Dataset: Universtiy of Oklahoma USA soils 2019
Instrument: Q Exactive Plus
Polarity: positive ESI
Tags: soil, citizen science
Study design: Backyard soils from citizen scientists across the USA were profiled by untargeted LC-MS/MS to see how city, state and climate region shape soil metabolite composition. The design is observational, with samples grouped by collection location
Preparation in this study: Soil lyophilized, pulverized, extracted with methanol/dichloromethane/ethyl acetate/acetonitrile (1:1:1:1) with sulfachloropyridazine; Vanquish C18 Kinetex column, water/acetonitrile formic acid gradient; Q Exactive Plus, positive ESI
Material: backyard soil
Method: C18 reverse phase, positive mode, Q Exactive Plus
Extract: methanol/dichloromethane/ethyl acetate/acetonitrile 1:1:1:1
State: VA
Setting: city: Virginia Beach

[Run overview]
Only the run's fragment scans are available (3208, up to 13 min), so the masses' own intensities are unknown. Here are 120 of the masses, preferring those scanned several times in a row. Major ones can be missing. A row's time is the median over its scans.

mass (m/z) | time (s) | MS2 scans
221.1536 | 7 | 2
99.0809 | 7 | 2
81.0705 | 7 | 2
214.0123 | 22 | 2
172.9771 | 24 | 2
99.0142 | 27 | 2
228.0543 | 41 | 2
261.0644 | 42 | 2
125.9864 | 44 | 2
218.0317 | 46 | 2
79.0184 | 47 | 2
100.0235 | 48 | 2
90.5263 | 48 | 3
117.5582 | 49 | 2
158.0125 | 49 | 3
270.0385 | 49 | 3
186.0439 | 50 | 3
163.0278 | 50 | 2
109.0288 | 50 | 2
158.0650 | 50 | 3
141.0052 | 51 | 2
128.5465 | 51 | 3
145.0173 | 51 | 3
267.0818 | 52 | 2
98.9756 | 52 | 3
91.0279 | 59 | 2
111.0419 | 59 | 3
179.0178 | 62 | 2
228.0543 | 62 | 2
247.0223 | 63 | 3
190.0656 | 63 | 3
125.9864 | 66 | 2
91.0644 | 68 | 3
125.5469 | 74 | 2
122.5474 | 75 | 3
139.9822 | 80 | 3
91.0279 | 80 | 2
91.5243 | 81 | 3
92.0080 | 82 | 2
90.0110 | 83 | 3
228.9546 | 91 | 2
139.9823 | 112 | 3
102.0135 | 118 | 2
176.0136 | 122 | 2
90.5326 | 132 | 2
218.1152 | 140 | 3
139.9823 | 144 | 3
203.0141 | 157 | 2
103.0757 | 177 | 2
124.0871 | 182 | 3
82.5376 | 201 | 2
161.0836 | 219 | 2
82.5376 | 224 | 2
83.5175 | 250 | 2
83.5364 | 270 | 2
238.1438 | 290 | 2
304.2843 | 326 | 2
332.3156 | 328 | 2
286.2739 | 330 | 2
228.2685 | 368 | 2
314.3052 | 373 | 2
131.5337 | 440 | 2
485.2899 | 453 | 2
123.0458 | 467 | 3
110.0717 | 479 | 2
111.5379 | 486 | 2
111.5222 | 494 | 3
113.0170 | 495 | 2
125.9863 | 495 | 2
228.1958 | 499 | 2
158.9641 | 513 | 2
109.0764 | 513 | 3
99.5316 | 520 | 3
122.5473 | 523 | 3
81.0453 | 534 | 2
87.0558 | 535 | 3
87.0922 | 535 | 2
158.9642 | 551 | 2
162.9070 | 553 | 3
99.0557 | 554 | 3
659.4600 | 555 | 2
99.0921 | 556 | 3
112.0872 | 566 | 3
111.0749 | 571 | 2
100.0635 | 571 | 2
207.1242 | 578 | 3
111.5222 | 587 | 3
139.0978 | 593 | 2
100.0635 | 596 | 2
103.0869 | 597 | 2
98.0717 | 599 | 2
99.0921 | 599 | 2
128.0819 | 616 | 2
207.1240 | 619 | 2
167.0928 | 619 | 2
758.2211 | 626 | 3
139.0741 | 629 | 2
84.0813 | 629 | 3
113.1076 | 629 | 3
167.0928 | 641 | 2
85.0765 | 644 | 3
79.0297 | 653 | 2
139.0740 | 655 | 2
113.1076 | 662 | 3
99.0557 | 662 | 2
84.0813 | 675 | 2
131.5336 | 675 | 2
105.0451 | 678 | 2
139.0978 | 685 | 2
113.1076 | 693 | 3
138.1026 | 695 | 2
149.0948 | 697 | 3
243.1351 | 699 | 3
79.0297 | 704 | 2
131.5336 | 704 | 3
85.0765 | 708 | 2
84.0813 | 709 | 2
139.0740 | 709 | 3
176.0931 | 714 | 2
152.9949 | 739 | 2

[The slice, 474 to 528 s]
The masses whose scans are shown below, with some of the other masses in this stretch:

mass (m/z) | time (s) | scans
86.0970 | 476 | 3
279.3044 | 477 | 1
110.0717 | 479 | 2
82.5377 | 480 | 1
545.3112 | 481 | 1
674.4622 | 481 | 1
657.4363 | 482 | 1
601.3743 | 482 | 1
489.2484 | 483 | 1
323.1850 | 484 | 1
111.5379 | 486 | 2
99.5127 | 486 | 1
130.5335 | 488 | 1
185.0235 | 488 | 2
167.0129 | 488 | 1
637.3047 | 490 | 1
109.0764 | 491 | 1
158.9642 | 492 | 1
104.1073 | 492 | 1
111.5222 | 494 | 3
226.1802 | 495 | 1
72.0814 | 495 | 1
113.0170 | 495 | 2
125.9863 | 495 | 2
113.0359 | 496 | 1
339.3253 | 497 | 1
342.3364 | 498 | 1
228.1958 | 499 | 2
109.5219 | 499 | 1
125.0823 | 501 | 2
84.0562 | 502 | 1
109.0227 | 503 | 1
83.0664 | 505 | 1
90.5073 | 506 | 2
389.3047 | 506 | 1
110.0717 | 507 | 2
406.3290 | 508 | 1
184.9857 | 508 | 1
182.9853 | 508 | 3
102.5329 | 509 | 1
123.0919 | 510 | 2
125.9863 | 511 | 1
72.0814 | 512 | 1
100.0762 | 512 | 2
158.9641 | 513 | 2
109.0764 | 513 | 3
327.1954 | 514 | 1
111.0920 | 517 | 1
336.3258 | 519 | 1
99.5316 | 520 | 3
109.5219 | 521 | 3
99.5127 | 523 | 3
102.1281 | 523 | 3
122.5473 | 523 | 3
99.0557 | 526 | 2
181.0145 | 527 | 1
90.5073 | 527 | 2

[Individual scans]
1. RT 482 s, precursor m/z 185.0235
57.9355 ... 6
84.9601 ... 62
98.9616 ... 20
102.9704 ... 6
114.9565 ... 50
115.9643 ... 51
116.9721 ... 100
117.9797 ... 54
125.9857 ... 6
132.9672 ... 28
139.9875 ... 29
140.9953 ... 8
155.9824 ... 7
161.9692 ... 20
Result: Likely inorganic or metal-containing ion.

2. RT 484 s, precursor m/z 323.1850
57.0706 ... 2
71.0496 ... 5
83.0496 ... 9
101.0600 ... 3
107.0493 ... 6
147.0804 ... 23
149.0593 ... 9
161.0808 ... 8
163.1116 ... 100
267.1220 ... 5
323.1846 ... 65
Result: Tentative composition C18H27O5+.
Assigned peaks:
  m/z 71.0496 C4H7O+
  m/z 83.0496 C5H7O+
  m/z 107.0493 C7H7O+
  m/z 147.0804 C10H11O+
  m/z 149.0593 C9H9O2+
  m/z 161.0808 C7H13O4+
  m/z 163.1116 C11H15O+
  m/z 267.1220 C14H19O5+ (loss of C4H8)
  m/z 323.1846 C18H27O5+ precursor
Possible structures for C18H26O5 [M+H]+ (probability):
  CC(C)(C)c1cc(CCC(=O)OCC2(CO)COC2)ccc1O (in silico), p=0.14
  other, p=0.86

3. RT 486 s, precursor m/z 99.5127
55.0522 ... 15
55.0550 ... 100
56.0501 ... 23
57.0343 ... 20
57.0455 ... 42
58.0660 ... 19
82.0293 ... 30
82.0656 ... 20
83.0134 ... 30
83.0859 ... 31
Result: Not annotated.

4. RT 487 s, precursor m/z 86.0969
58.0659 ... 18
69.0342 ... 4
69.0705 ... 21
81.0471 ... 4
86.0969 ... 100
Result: C5H12N+; most likely C5H11N as [M+H]+. No structure assigned.
Assigned peaks:
  m/z 58.0659 C3H8N+ (loss of C2H4)
  m/z 69.0705 C5H9+ (loss of NH3)
  m/z 86.0969 C5H12N+ precursor
Possible structures for C5H11N [M+H]+ (probability):
  Piperidine, C1CCNCC1, p=0.40
  3-methylbutan-1-imine, CC(C)CC=N, p=0.10
  2-methylbutan-1-imine, CCC(C)C=N, p=0.04
  other, p=0.46

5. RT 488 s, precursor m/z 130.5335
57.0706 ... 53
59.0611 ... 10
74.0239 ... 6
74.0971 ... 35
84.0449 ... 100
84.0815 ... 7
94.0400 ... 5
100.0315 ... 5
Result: No annotation.

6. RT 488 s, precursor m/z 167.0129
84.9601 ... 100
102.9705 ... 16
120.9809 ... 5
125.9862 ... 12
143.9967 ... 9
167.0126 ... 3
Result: Probably not a sample metabolite as such: calcium adduct ion, CaC5H7N2O2+.

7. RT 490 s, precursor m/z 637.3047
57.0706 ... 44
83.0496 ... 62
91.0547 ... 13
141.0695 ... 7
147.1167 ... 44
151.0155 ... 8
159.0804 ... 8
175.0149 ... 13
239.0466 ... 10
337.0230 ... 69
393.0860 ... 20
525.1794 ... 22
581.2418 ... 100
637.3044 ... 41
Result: Tentative composition C33H51O8P2+.
Assigned peaks:
  m/z 57.0706 C4H9+
  m/z 83.0496 C5H7O+
  m/z 91.0547 C7H7+
  m/z 141.0695 C11H9+
  m/z 147.1167 C11H15+
  m/z 151.0155 C4H8O4P+
  m/z 159.0804 C11H11O+
  m/z 175.0149 C6H8O4P+
  m/z 239.0466 C11H12O4P+
  m/z 393.0860 C15H23O8P2+
  m/z 525.1794 C25H35O8P2+
  m/z 581.2418 C29H43O8P2+ (loss of C4H8)
  m/z 637.3044 C33H51O8P2+ precursor
Possible structures for C33H50O8P2 [M+H]+ (probability):
  CC(C)(C)c1ccc(OP2(=O)OCC3(CO2)COP(=O)(Oc2ccc(C(C)(C)C)cc2C(C)(C)C)OC3)c(C(C)(C)C)c1, p=0.49
  other, p=0.51

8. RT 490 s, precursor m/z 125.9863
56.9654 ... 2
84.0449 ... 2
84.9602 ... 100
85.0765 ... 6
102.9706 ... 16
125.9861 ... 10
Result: Probably not a sample metabolite as such: calcium adduct ion, CaC3H4NO2+.

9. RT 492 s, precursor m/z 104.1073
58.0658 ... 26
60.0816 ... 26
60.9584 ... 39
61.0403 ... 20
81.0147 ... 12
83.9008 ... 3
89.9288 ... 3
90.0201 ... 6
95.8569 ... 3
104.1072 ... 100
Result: Composition C5H14NO+; not identified further.

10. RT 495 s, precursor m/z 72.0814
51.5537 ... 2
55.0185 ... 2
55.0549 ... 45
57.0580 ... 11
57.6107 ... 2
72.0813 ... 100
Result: Tentative composition C4H10N+.
Assigned peaks:
  m/z 55.0549 C4H7+ (loss of NH3)
  m/z 72.0813 C4H10N+ precursor

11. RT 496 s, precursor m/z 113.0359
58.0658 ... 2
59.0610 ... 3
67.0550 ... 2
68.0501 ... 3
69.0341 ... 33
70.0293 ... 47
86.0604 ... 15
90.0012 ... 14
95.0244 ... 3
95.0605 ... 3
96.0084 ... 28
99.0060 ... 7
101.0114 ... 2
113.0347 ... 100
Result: Neutral losses: NH3 to 96.0084, HNCO to 70.0293. By mass alone: 96.0084 C4H2NO2+, 95.0244 C4H3N2O+, 70.0293 C3H4NO+, 69.0341 C4H5O+.

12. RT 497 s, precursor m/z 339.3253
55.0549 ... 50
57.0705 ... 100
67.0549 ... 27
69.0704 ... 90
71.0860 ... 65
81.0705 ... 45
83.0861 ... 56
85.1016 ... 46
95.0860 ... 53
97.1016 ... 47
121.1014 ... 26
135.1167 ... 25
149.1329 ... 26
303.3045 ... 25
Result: C22H43O2+; most likely C22H44O3 as [M+H-H2O]+. No structure assigned. Likely class: Fatty Acyls.
Assigned peaks:
  m/z 55.0549 C4H7+
  m/z 57.0705 C4H9+
  m/z 67.0549 C5H7+
  m/z 69.0704 C5H9+
  m/z 71.0860 C5H11+
  m/z 81.0705 C6H9+
  m/z 83.0861 C6H11+
  m/z 85.1016 C6H13+
  m/z 95.0860 C7H11+
  m/z 97.1016 C7H13+
  m/z 121.1014 C9H13+
  m/z 135.1167 C10H15+
  m/z 149.1329 C11H17+
  m/z 303.3045 C22H39+ (loss of 2 H2O)

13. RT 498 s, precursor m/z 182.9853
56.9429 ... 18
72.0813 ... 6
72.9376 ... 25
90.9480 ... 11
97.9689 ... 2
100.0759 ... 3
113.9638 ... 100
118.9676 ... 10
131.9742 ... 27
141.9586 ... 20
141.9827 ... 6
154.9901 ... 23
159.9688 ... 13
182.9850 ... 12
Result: Likely inorganic or metal-containing ion.

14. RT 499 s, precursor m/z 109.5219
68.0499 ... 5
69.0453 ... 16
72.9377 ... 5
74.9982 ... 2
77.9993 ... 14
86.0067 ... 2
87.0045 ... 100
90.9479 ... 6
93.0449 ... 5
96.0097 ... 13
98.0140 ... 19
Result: Unknown.

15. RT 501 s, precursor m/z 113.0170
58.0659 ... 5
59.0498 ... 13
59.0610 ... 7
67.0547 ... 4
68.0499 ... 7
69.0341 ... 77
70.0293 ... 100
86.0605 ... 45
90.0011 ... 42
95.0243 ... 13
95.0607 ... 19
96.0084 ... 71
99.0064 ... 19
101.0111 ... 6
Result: Not annotated.

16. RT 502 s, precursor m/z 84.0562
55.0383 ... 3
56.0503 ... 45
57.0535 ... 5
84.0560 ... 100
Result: Tentative composition C3H6N3+. A better scan would help confirm this.

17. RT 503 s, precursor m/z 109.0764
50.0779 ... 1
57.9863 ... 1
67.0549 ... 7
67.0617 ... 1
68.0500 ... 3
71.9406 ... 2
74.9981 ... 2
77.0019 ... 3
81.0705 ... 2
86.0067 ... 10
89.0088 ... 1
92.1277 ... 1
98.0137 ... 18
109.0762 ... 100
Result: C6H9N2+; most likely C6H8N2 as [M+H]+. No structure assigned.

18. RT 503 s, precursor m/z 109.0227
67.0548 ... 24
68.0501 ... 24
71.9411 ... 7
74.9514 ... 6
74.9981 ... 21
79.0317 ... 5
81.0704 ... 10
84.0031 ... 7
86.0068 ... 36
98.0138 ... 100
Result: Unknown.

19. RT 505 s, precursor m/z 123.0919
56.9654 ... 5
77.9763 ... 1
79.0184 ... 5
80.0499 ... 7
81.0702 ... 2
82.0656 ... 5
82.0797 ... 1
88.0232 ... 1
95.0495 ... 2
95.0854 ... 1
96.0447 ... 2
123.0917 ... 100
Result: Composition C7H11N2+; not identified further. A better scan would help confirm this.

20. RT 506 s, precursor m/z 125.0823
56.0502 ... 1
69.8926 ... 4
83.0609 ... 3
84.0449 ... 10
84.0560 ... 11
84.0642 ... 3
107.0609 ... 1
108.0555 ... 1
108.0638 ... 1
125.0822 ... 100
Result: By mass alone: 108.0555 C5H6N3+, 84.0449 C4H6NO+, 83.0609 C4H7N2+. Commonly read as 84.0449 (glutamate or glutamine fragment), though other structures fit.

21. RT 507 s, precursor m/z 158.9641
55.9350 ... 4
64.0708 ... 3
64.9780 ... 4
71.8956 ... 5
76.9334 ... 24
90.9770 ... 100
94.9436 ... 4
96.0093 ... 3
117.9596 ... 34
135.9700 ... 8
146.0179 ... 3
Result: Likely salt cluster ion.

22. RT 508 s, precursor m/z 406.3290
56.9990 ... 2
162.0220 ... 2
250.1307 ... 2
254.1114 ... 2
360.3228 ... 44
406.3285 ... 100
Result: Tentative composition C23H45NNaO3+. A better scan would help confirm this.
Assigned peaks:
  m/z 360.3228 C22H43NNaO+ (loss of CH2O2)
  m/z 406.3285 C23H45NNaO3+ precursor

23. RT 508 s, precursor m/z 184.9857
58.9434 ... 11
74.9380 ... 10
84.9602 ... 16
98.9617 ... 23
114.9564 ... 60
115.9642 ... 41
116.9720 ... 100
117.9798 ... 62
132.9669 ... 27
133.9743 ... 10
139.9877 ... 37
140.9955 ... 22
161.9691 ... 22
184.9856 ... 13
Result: Likely inorganic or metal-containing ion.

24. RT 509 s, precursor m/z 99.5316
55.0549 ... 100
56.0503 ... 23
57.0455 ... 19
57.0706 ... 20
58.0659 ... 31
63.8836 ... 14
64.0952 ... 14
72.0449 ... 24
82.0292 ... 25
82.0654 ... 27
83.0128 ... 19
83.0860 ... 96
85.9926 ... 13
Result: No annotation.

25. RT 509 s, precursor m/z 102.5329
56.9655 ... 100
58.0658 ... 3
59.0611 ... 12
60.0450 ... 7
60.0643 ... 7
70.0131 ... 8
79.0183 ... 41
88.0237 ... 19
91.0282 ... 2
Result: No confident match or formula.

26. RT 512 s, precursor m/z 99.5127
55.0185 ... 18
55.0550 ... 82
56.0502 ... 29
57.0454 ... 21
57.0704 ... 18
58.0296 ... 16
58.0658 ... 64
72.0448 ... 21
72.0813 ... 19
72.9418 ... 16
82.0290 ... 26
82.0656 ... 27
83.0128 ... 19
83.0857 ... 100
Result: No annotation.

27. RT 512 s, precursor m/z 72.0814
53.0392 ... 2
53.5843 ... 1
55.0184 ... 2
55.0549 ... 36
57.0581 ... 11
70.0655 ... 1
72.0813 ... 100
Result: Tentative composition C4H10N+.
Assigned peaks:
  m/z 55.0549 C4H7+ (loss of NH3)
  m/z 72.0813 C4H10N+ precursor

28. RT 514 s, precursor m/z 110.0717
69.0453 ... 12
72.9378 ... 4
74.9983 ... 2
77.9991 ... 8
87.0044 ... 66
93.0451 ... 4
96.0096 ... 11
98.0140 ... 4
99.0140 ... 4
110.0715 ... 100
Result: C5H8N3+; most likely C5H7N3 as [M+H]+. No structure assigned.

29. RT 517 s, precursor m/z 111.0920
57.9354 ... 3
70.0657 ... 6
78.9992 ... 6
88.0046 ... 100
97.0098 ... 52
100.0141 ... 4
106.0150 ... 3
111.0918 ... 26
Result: Composition C6H11N2+; not identified further. A better scan would help confirm this. Some main peaks are unassigned, so the spectrum may be mixed.

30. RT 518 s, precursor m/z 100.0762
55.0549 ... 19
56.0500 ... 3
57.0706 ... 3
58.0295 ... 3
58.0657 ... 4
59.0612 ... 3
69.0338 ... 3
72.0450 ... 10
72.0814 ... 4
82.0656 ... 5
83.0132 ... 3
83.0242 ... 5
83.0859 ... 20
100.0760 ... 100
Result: Composition C5H10NO+; not identified further.
Assigned peaks:
  m/z 55.0549 C4H7+ (loss of CH3NO)
  m/z 56.0500 C3H6N+ (loss of C2H4O)
  m/z 57.0706 C4H9+ (loss of HNCO)
  m/z 58.0295 C2H4NO+ (loss of C3H6)
  m/z 58.0657 C3H8N+ (loss of C2H2O)
  m/z 69.0338 C4H5O+ (loss of CH5N)
  m/z 72.0450 C3H6NO+ (loss of C2H4)
  m/z 72.0814 C4H10N+ (loss of CO)
  m/z 82.0656 C5H8N+ (loss of H2O)
  m/z 100.0760 C5H10NO+ precursor

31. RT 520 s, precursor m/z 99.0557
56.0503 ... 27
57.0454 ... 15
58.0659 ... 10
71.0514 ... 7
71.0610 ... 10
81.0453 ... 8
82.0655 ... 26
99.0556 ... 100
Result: C4H7N2O+; most likely C4H6N2O as [M+H]+. No structure assigned.
Assigned peaks:
  m/z 56.0503 C3H6N+ (loss of HNCO)
  m/z 57.0454 C2H5N2+ (loss of C2H2O)
  m/z 71.0610 C3H7N2+ (loss of CO)
  m/z 81.0453 C4H5N2+ (loss of H2O)
  m/z 99.0556 C4H7N2O+ precursor

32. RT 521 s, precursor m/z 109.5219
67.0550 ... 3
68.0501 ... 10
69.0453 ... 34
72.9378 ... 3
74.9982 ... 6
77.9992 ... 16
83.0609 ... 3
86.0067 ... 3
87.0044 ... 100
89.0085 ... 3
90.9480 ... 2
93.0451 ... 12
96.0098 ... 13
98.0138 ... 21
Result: Unknown.

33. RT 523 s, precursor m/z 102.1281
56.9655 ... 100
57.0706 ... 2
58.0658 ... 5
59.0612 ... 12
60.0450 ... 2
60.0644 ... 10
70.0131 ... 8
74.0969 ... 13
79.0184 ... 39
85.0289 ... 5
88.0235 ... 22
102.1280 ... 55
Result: Composition C6H16N+; not identified further. A better scan would help confirm this. Some main peaks are unassigned, so the spectrum may be mixed.

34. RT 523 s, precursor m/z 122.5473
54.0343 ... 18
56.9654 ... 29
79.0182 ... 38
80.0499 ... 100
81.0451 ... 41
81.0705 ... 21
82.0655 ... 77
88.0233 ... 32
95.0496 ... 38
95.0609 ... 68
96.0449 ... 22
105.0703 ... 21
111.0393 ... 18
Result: No confident match or formula.

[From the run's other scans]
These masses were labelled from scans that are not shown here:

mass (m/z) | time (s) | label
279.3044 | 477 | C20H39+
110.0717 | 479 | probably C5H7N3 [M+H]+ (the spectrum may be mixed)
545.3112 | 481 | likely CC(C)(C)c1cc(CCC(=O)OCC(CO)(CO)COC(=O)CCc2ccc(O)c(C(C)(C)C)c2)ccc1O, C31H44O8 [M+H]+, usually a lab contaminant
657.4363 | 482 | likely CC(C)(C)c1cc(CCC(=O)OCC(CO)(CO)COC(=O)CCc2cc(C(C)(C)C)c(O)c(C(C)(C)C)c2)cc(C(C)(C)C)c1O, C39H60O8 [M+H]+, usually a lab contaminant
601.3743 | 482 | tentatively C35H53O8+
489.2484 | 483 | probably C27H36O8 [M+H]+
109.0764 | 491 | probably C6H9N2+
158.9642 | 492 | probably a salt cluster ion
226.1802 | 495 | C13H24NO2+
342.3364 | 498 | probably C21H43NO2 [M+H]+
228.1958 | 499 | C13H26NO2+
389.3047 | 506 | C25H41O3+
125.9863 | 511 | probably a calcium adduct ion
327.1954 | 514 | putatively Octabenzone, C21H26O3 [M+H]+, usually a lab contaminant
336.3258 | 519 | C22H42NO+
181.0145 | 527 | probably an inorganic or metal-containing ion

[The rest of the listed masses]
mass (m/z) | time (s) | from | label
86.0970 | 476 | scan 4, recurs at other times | probably C5H11N [M+H]+ (perhaps background, or a peak's tail)
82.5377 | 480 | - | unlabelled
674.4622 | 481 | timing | probably [M+NH4]+ of the molecule that gives 657.4363 (C39H60O8), usually a lab contaminant
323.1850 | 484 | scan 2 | tentatively C18H27O5+
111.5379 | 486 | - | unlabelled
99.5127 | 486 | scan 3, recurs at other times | unlabelled (perhaps background, or a peak's tail)
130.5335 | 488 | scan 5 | unlabelled
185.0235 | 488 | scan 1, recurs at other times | probably an inorganic or metal-containing ion (perhaps background, or a peak's tail)
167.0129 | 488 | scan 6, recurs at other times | probably a calcium adduct ion (perhaps background, or a peak's tail)
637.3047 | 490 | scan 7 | tentatively C33H51O8P2+
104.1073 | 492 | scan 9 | probably C5H14NO+
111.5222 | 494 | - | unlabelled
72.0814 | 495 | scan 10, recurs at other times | tentatively C4H10N+ (perhaps background, or a peak's tail)
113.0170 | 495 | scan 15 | unlabelled
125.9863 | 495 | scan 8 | probably a calcium adduct ion
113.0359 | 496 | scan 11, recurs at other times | unlabelled (perhaps background, or a peak's tail)
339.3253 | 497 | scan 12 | probably C22H44O3 [M+H-H2O]+
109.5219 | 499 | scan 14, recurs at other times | unlabelled (perhaps background, or a peak's tail)
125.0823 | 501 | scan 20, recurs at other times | unlabelled (perhaps background, or a peak's tail)
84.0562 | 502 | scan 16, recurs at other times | tentatively C3H6N3+ (perhaps background, or a peak's tail)
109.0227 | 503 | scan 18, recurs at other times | unlabelled (perhaps background, or a peak's tail)
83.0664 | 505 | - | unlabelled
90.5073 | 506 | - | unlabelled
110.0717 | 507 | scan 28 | probably C5H7N3 [M+H]+
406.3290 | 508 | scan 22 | tentatively C23H45NNaO3+
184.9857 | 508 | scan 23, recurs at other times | probably an inorganic or metal-containing ion (perhaps background, or a peak's tail)
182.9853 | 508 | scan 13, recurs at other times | probably an inorganic or metal-containing ion (perhaps background, or a peak's tail)
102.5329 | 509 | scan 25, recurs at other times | unlabelled (perhaps background, or a peak's tail)
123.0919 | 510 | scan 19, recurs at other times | probably C7H11N2+ (perhaps background, or a peak's tail)
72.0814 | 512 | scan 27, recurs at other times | tentatively C4H10N+ (perhaps background, or a peak's tail)
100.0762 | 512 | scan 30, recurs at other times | C5H10NO+ (perhaps background, or a peak's tail)
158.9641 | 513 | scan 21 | probably a salt cluster ion
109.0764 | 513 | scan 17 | probably C6H8N2 [M+H]+
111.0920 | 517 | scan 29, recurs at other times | probably C6H11N2+ (the spectrum may be mixed) (perhaps background, or a peak's tail)
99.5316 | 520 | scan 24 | unlabelled
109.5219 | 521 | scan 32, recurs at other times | unlabelled (perhaps background, or a peak's tail)
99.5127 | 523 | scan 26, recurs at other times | unlabelled (perhaps background, or a peak's tail)
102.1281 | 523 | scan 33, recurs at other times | probably C6H16N+ (the spectrum may be mixed) (perhaps background, or a peak's tail)
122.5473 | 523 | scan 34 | unlabelled
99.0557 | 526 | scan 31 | probably C4H6N2O [M+H]+
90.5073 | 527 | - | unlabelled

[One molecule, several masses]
- At 482 s, 2 masses probably come from one molecule, likely CC(C)(C)c1cc(CCC(=O)OCC(CO)(CO)COC(=O)CCc2cc(C(C)(C)C)c(O)c(C(C)(C)C)c2)cc(C(C)(C)C)c1O (C39H60O8), usually a lab contaminant: 657.4363 [M+H]+ and 674.4622 [M+NH4]+.